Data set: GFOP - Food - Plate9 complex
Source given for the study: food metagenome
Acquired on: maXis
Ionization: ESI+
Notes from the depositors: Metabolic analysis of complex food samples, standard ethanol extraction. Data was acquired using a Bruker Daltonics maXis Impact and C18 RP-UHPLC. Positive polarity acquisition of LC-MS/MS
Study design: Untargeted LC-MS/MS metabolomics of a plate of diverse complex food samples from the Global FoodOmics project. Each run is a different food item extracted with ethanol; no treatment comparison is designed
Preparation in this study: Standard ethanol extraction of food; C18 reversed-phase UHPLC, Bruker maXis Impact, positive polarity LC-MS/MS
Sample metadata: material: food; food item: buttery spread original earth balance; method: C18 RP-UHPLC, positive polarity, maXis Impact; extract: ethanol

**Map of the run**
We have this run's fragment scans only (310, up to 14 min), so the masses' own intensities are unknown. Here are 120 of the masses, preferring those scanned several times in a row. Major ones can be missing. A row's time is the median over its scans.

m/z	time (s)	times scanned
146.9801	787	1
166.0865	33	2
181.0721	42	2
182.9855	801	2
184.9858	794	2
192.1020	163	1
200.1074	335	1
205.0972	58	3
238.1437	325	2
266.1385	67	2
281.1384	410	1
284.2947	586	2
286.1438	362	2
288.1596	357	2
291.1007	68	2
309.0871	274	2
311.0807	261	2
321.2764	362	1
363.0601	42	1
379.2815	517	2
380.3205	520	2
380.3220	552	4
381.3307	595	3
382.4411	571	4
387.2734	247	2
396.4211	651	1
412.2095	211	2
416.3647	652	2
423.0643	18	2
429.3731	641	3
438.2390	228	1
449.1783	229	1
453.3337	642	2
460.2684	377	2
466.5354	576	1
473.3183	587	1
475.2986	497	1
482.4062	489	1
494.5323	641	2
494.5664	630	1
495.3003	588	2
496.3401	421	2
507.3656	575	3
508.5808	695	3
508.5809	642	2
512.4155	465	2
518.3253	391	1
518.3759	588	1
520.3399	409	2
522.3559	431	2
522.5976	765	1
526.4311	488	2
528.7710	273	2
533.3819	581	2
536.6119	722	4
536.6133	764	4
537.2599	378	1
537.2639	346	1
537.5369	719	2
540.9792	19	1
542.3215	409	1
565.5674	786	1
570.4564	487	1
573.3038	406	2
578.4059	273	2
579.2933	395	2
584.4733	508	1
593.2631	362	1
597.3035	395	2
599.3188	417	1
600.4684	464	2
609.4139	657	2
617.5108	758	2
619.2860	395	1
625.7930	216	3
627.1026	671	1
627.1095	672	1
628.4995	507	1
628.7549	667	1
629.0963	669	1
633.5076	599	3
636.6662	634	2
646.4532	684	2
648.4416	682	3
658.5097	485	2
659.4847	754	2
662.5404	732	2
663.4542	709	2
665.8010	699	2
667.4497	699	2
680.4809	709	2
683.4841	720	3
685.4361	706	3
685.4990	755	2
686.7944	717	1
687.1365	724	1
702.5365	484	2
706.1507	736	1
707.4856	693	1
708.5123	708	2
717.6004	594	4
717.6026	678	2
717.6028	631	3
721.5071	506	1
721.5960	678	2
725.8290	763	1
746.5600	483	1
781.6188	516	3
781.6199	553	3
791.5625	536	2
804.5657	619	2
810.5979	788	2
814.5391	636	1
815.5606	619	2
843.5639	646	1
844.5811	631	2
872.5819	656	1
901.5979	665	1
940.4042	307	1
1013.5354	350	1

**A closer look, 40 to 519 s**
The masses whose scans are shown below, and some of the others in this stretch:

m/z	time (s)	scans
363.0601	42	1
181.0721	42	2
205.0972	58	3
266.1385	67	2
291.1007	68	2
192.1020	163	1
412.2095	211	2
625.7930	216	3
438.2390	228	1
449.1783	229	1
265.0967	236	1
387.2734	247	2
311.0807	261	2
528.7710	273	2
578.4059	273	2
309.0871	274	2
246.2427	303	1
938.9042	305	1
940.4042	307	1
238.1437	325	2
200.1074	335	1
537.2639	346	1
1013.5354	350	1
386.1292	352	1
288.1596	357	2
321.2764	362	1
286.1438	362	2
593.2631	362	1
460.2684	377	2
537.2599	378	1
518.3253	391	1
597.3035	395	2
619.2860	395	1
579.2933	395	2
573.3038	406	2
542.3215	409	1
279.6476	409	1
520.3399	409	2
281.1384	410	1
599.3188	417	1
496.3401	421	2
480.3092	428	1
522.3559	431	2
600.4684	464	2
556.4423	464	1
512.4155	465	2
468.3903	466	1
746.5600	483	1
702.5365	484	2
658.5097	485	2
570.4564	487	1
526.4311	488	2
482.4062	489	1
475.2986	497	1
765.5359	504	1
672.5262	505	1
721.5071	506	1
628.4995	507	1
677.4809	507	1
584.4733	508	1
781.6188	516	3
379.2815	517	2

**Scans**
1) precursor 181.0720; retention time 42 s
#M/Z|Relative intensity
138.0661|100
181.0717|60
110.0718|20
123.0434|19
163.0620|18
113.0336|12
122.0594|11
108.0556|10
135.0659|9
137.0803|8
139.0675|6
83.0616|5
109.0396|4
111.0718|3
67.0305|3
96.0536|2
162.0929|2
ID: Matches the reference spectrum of Theobromine. Formula C7H8N4O2, ion [M+H]+, structure c12ncn(C)c1c(=O)[nH]c(=O)n2C.
Peak assignments: 108.0556 C5H6N3+ (loss of C2H3NO2) | 109.0396 C5H5N2O+ (loss of C2H4N2O) | 110.0718 C5H8N3+ (loss of C2HNO2) | 135.0659 C6H7N4+ (loss of CH2O2) | 138.0661 C6H8N3O+ (loss of HNCO) | 163.0620 C7H7N4O+ (loss of H2O) | 181.0717 C7H9N4O2+ precursor

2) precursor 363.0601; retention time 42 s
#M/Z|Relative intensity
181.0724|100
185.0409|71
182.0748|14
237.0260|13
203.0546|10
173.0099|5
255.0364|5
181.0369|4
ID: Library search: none. Ranked ion formulas (unconfirmed): C11H15N4O8S+, score 0.13.

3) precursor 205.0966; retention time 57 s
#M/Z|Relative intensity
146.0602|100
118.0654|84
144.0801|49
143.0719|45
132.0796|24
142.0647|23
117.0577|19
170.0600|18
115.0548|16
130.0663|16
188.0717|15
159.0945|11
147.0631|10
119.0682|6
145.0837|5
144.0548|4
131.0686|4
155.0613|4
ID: [M+H]+ of Tryptophan (C11H12N2O2); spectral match. c1[nH]c2ccccc2c1CC(N)C(=O)O.
Peak assignments: 115.0548 C9H7+ (loss of C2H6N2O2) | 117.0577 C8H7N+• | 118.0654 C8H8N+ (*c1c[nH]c2ccccc12) | 130.0663 C9H8N+ indolylmethyl (quinolinium) | 142.0647 C10H8N+ (loss of CH5NO2) | 144.0801 C10H10N+ (loss of CH3NO2) | 146.0602 C9H8NO+ (loss of C2H5NO) | 170.0600 C11H8NO+ (loss of H2O + NH3) | 188.0717 C11H10NO2+ (loss of NH3)

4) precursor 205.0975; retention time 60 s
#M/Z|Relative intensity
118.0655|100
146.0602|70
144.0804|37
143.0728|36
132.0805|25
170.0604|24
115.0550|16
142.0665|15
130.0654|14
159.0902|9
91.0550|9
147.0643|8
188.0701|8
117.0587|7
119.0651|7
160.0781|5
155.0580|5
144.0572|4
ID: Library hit: Tryptophan; C11H12N2O2; [M+H]+; NC(Cc1c[nH]c2ccccc12)C(=O)O.
Peak assignments: 91.0550 C7H7+ (loss of C4H6N2O2) | 115.0550 C9H7+ (loss of C2H6N2O2) | 118.0655 C8H8N+ (*c1c[nH]c2ccccc12) | 130.0654 C9H8N+ indolylmethyl (quinolinium) | 132.0805 C9H10N+ (*Cc1c[nH]c2ccccc12) | 143.0728 C10H9N+• | 144.0804 C10H10N+ (loss of CH3NO2) | 146.0602 C9H8NO+ (loss of C2H5NO) | 170.0604 C11H8NO+ (loss of H2O + NH3) | 188.0701 C11H10NO2+ (loss of NH3)

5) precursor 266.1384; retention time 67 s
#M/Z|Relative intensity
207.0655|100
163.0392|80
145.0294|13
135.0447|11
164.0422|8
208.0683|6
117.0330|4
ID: Level 3: C14H20NO4 | [M]+ | Caffeoylcholine or isomer | C[N+](C)(C)CCOC(=O)C=Cc1ccc(O)c(O)c1.
Peak assignments: 117.0330 C8H5O+ (loss of C6H15NO3) | 135.0447 C8H7O2+ (loss of C6H13NO2) | 145.0294 C9H5O2+ | 163.0392 C9H7O3+ (loss of C5H13NO) | 207.0655 C11H11O4+ (loss of C3H9N)

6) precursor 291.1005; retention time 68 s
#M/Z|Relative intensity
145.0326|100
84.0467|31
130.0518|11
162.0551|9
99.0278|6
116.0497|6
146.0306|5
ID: Tentatively CC=CSCC(NC(=O)CCC(N)C(=O)O)C(=O)O (C11H18N2O5S, [M+H]+).
Structure candidates for C11H18N2O5S [M+H]+, most likely first: CC=CSCC(NC(=O)CCC(N)C(=O)O)C(=O)O 64% | other 36%
Peak assignments: 116.0497 C8H6N+ | 130.0518 C8H6N2+• | 145.0326 C6H9O2S+ (loss of C5H10N2O3) | 162.0551 C9H8NO2+

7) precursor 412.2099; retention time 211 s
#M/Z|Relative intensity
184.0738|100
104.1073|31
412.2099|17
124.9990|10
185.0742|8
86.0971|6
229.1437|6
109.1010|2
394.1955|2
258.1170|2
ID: A weak lead: LPC 9:1;O, C17H34NO8P, [M+H]+.
Peak assignments: 86.0971 C5H12N+ | 104.1073 C5H14NO+ | 124.9990 C2H6O4P+ | 184.0738 C5H15NO4P+ | 229.1437 C12H21O4+ (loss of C5H14NO4P) | 412.2099 C17H35NO8P+ precursor

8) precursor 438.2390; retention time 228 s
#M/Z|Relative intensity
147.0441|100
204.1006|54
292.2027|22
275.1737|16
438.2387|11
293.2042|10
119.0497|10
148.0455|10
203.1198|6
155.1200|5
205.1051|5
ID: Tentatively Dicoumaroyl Spermidine, O=C(C=Cc1ccc(O)cc1)NCCCCNCCCNC(=O)C=Cc1ccc(O)cc1 or a related isomer (C25H31N3O4, [M+H]+). This scan alone may not settle the call.
Structure candidates for C25H31N3O4 [M+H]+, most likely first: Dicoumaroyl Spermidine, O=C(C=Cc1ccc(O)cc1)NCCCCNCCCNC(=O)C=Cc1ccc(O)cc1 47% | O=C1CC(c2ccc(O)cc2)NCCCN(C(=O)C=Cc2ccc(O)cc2)CCCCN1 8% | O=C1CC(c2ccc(O)cc2)NCCCCN(C(=O)C=Cc2ccc(O)cc2)CCCN1 (in silico) 3% | other 42%
Peak assignments: 119.0497 C8H7O+ | 147.0441 C9H7O2+ | 292.2027 C16H26N3O2+ (loss of C9H6O2) | 438.2387 C25H32N3O4+ precursor

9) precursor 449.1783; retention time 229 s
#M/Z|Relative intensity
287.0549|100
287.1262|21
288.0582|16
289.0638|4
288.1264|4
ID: The ion is C21H30NaO9+. This scan alone may not settle the call.

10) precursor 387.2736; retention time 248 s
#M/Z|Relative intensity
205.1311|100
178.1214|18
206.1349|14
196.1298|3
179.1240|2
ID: The ion is C20H36N4NaO2+.
Peak assignments: 205.1311 C10H18N2NaO+ (loss of C10H18N2O)

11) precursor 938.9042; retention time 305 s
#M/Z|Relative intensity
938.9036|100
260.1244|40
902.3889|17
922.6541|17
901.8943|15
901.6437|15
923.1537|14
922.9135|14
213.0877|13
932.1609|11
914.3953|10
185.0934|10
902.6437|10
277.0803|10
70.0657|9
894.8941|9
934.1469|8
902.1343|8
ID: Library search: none. No confident formula. Fragments with one fitting formula: 70.0657 C4H8N+.

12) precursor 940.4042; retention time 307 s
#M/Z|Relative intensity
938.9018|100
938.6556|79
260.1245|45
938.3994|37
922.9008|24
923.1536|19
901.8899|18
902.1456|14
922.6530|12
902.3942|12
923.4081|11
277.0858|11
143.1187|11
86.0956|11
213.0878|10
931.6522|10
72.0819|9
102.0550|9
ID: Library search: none. No confident formula. Fragments with one fitting formula: 143.1187 C7H15N2O+, 102.0550 C4H8NO2+.

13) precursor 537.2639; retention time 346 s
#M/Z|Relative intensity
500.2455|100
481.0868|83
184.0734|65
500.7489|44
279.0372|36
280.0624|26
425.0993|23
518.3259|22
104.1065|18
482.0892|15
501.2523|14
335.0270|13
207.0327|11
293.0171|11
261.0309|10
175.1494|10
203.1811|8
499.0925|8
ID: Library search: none. No confident formula. Fragments with one fitting formula: 104.1065 C5H14NO+.

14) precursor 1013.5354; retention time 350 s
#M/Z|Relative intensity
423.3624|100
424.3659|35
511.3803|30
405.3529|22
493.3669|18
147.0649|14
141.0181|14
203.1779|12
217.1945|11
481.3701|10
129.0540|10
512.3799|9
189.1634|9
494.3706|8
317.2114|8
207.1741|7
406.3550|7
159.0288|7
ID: Ion C51H81O20+, likely [M+H]+ of C51H80O20; structure open.
Structure candidates for C51H80O20 [M+H]+, most likely first: CC1OC(OC2C(OC3C(OC4CCC5(C)C(CCC6(C)C5CC=C5C7CC(C)(C)CC(OC=CC(=O)O)C7(C)CCC56C)C4(C)CO)OC(C(=O)O)C(O)C3O)OC(CO)C(O)C2O)C(O)C(O)C1O 45% | other 55%
Peak assignments: 129.0540 C6H9O3+ | 141.0181 C6H5O4+ | 147.0649 C6H11O4+ | 159.0288 C6H7O5+ | 189.1634 C14H21+ | 207.1741 C14H23O+ | 217.1945 C16H25+ | 317.2114 C20H29O3+ | 405.3529 C30H45+ | 423.3624 C30H47O+ | 481.3701 C32H49O3+ | 493.3669 C33H49O3+ | 511.3803 C33H51O4+

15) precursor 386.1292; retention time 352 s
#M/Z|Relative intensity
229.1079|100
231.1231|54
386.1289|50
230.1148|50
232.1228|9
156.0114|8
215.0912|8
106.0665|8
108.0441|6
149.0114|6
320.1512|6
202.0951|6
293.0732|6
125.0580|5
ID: Ion C18H20N5O3S+, likely [M+H]+ of C18H19N5O3S; structure open.

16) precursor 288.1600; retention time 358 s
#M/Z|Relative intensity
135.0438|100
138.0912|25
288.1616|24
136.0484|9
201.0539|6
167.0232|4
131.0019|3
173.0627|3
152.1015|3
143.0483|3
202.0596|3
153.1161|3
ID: Putatively Piperanine (C17H21NO3, [M+H]+): O=C(C=CCCc1ccc2c(c1)OCO2)N1CCCCC1.
Peak assignments: 135.0438 C8H7O2+ methylenedioxybenzyl or methoxybenzoyl | 138.0912 C8H12NO+ (*C=CC(=O)N1CCCCC1) | 288.1616 C17H22NO3+ precursor

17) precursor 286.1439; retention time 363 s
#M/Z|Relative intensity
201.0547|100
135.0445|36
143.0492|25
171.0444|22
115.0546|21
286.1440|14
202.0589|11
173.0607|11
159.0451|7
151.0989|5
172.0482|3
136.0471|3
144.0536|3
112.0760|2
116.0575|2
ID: Neutral formula C17H19NO3 ([M+H]+); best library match Piperine, SMILES O=C(C=CC=Cc1ccc2c(c1)OCO2)N1CCCCC1.
Peak assignments: 112.0760 C6H10NO+ (*C(=O)N1CCCCC1) | 115.0546 C9H7+ (loss of C8H13NO3) | 135.0445 C8H7O2+ (loss of C9H13NO) | 143.0492 C10H7O+ (loss of C7H13NO2) | 159.0451 C10H7O2+ (loss of C7H13NO) | 171.0444 C11H7O2+ (loss of C6H13NO) | 173.0607 C11H9O2+ (*C=CC=Cc1ccc2c(c1)OCO2) | 201.0547 C12H9O3+ (*C(=O)C=CC=Cc1ccc2c(c1)OCO2) | 286.1440 C17H20NO3+ precursor

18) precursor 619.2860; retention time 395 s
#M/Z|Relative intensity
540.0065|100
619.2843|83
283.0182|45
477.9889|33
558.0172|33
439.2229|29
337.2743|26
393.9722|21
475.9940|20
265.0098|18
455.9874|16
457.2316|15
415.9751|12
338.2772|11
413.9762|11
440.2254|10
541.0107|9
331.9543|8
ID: The ion is C27H49NaO12P+. This ion alone may not settle the call. Some main peaks are unassigned, so the spectrum may be mixed.

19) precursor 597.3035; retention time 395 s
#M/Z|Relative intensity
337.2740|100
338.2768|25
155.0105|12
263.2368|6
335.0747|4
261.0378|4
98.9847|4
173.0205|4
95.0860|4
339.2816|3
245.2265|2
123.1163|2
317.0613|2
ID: A weak lead: LPI 18:2, C27H49O12P, [M+H]+.
Peak assignments: 98.9847 H4O4P+ | 155.0105 C3H8O5P+ | 261.0378 C6H14O9P+ | 263.2368 C18H31O+ | 335.0747 C9H20O11P+ | 337.2740 C21H37O3+

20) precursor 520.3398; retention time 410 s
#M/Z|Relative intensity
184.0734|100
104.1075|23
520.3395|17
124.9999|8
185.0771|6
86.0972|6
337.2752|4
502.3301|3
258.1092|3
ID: [M+H]+ of LPC 18:2, C26H50NO7P (rule-based lipid annotation). The chain is known only by its carbons and double bonds.
Peak assignments: 86.0972 C5H12N+ | 104.1075 C5H14NO+ | 124.9999 C2H6O4P+ | 184.0734 C5H15NO4P+ | 520.3395 C26H51NO7P+ precursor

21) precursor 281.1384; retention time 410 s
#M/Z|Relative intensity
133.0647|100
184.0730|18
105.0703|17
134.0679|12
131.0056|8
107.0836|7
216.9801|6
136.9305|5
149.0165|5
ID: Ion C15H21O5+, likely [M+H]+ of C15H20O5; structure open.
Peak assignments: 105.0703 C8H9+ (loss of C7H12O5) | 133.0647 C9H9O+ (loss of C6H12O4)

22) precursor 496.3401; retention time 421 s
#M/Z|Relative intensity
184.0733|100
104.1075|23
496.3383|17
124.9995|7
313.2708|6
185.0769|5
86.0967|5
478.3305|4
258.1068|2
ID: Lipid: LPC 16:0 (C24H50NO7P, [M+H]+).
Peak assignments: 86.0967 C5H12N+ | 104.1075 C5H14NO+ | 124.9995 C2H6O4P+ | 184.0733 C5H15NO4P+ | 478.3305 C24H49NO6P+ (loss of H2O) | 496.3383 C24H51NO7P+ precursor

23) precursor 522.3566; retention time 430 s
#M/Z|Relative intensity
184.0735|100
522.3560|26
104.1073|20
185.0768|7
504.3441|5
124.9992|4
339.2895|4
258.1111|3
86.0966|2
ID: Lipid: LPC 18:1 (C26H52NO7P, [M+H]+).
Peak assignments: 104.1073 C5H14NO+ | 124.9992 C2H6O4P+ | 184.0735 C5H15NO4P+ | 504.3441 C26H51NO6P+ (loss of H2O) | 522.3560 C26H53NO7P+ precursor

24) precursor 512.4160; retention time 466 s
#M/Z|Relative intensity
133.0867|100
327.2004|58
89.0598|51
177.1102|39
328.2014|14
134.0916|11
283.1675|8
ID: Ion C26H58NO8+, likely [M+NH4]+ of C26H54O8; structure open.
Peak assignments: 89.0598 C4H9O2+ | 133.0867 C6H13O3+ | 327.2004 C14H31O8+ (loss of C12H27N)

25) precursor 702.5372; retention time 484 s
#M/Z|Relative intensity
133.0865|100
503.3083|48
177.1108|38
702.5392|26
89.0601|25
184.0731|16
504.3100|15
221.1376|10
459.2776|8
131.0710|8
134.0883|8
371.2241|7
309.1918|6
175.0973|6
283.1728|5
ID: Ion formula probably C35H76NO12+.
Structure candidates for C35H72O12 [M+NH4]+, most likely first: CCCCCCCCCCCCCOCCOCCOCCOCCOCCOCCOCCOCCOCCOCCOCCO 26% | CCCCCCCCCCCC(C)OCCOCCOCCOCCOCCOCCOCCOCCOCCOCCOCCO (in silico) 4% | other 70%
Peak assignments: 89.0601 C4H9O2+ | 131.0710 C6H11O3+ | 133.0865 C6H13O3+ | 175.0973 C8H15O4+ | 221.1376 C10H21O5+ | 309.1918 C14H29O7+ | 503.3083 C22H47O12+ (loss of C13H29N) | 702.5392 C35H76NO12+ precursor

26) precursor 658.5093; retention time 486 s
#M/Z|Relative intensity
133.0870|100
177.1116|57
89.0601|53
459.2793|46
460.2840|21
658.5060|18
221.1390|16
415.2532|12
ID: Ion C33H72NO11+, likely [M+NH4]+ of C33H68O11; structure open.
Structure candidates for C33H68O11 [M+NH4]+, most likely first: CCCCCCCCCCCC(C)OCCOCCOCCOCCOCCOCCOCCOCCOCCOCCO 13% | C13-Alcohol-10-ethoxylate, CCCCCCCCCCCCCOCCOCCOCCOCCOCCOCCOCCOCCOCCOCCO 11% | other 76%
Peak assignments: 89.0601 C4H9O2+ | 133.0870 C6H13O3+ | 177.1116 C8H17O4+ | 221.1390 C10H21O5+ | 415.2532 C18H39O10+ | 459.2793 C20H43O11+ (loss of C13H29N) | 658.5060 C33H72NO11+ precursor

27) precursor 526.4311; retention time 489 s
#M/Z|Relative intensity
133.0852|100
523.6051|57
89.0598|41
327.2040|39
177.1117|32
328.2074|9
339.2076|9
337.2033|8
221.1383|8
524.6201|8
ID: Ion C27H60NO8+, likely [M+NH4]+ of C27H56O8; structure open. This scan alone may not settle the call.
Structure candidates for C27H56O8 [M+NH4]+, most likely first: CCCCCCCCCCCCCOCCOCCOCCOCCOCCOCCOCCO 15% | CCCCCCCCCCCC(C)OCCOCCOCCOCCOCCOCCOCCO (in silico) 8% | other 77%

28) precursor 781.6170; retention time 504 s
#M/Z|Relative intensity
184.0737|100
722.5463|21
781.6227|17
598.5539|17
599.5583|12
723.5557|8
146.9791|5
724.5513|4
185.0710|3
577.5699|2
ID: The ion is C43H87N2NaO6P+.
Peak assignments: 722.5463 C40H78NNaO6P+ (loss of C3H9N) | 781.6227 C43H87N2NaO6P+ precursor

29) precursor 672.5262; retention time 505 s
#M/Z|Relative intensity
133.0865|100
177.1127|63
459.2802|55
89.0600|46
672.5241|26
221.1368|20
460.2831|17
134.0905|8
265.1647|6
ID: Ion C34H74NO11+, likely [M+NH4]+ of C34H70O11; structure open.
Structure candidates for C34H70O11 [M+NH4]+, most likely first: CCCCCCCCCCCCCCOCCOCCOCCOCCOCCOCCOCCOCCOCCOCCO 28% | CCCCCCCCCCCCC(C)OCCOCCOCCOCCOCCOCCOCCOCCOCCOCCO (in silico) 5% | other 67%
Peak assignments: 89.0600 C4H9O2+ | 133.0865 C6H13O3+ | 177.1127 C8H17O4+ | 265.1647 C12H25O6+ | 459.2802 C20H43O11+ | 672.5241 C34H74NO11+ precursor

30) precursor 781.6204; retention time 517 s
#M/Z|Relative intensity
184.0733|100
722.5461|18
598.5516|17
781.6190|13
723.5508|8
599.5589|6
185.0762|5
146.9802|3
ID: The ion is C43H87N2NaO6P+. Class: Sphingolipids.
Peak assignments: 598.5516 C38H73NNaO2+ (loss of C5H14NO4P) | 722.5461 C40H78NNaO6P+ (loss of C3H9N) | 781.6190 C43H87N2NaO6P+ precursor

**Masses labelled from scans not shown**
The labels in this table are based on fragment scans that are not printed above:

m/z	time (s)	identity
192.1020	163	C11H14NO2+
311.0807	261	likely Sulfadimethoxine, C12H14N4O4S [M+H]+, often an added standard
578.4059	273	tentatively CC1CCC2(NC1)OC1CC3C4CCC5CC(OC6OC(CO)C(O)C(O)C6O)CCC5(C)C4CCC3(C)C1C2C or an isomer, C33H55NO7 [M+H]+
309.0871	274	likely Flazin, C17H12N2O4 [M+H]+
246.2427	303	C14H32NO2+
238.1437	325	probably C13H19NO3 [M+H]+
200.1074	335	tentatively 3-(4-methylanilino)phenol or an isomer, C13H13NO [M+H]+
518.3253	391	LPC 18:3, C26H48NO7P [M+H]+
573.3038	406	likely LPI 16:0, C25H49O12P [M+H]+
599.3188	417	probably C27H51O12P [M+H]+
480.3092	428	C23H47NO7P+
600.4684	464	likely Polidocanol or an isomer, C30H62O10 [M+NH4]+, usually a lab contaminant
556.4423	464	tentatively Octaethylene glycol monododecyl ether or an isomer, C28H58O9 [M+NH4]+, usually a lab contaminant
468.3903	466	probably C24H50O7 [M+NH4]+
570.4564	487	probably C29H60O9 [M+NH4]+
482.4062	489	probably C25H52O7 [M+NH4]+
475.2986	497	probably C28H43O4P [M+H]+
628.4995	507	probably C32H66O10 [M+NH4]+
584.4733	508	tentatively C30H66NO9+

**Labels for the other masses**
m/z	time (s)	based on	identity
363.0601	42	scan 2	unknown
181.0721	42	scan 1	putatively Theobromine, C7H8N4O2 [M+H]+
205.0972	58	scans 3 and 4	putatively Tryptophan, C11H12N2O2 [M+H]+
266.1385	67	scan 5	tentatively Caffeoylcholine or an isomer, C14H20NO4 [M]+
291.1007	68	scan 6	tentatively CC=CSCC(NC(=O)CCC(N)C(=O)O)C(=O)O, C11H18N2O5S [M+H]+
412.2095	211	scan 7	tentatively LPC 9:1;O, C17H34NO8P [M+H]+
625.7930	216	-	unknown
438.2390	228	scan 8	tentatively Dicoumaroyl Spermidine or an isomer, C25H31N3O4 [M+H]+
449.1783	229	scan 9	probably C21H30NaO9+
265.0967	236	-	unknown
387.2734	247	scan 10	C20H36N4NaO2+
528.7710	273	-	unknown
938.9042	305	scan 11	unknown
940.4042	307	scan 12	unknown
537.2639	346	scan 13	unknown
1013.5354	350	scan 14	probably C51H80O20 [M+H]+
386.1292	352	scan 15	probably C18H19N5O3S [M+H]+
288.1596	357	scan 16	putatively Piperanine, C17H21NO3 [M+H]+
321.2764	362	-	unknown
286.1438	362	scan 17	putatively Piperine, C17H19NO3 [M+H]+
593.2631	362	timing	probably [2M+Na]+ of the molecule that gives 286.1438 (putatively Piperine)
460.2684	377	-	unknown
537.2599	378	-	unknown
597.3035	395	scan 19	tentatively LPI 18:2, C27H49O12P [M+H]+
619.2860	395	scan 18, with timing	probably [M+Na]+ of the molecule that gives 597.3035 (tentatively LPI 18:2)
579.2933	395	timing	probably [M+H-H2O]+ of the molecule that gives 597.3035 (tentatively LPI 18:2)
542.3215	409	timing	probably [M+Na]+ of the molecule that gives 520.3399 (LPC 18:2)
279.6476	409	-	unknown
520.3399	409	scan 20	LPC 18:2, C26H50NO7P [M+H]+
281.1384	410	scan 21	probably C15H20O5 [M+H]+
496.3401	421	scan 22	LPC 16:0, C24H50NO7P [M+H]+
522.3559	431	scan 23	LPC 18:1, C26H52NO7P [M+H]+
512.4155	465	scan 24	probably C26H54O8 [M+NH4]+
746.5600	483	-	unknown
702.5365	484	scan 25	tentatively C35H76NO12+
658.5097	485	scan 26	probably C33H68O11 [M+NH4]+
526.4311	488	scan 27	probably C27H56O8 [M+NH4]+
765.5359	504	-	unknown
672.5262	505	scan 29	probably C34H70O11 [M+NH4]+
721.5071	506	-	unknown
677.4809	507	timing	probably [M+Na]+ of the molecule that gives 672.5262 (C34H70O11)
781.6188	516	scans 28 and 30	C43H87N2NaO6P+
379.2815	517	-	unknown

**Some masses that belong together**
- At 362 s, 2 masses probably come from one molecule, putatively Piperine (C17H19NO3): 286.1438 [M+H]+ and 593.2631 [2M+Na]+.
- At 395 s, 3 masses probably come from one molecule, tentatively LPI 18:2 (C27H49O12P): 597.3035 [M+H]+, 619.2860 [M+Na]+ and 579.2933 [M+H-H2O]+.
- At 409 s, 2 masses probably come from one molecule, LPC 18:2 (C26H50NO7P): 520.3399 [M+H]+ and 542.3215 [M+Na]+.
- At 505 s, 2 masses probably come from one molecule, C34H70O11: 672.5262 [M+NH4]+ and 677.4809 [M+Na]+.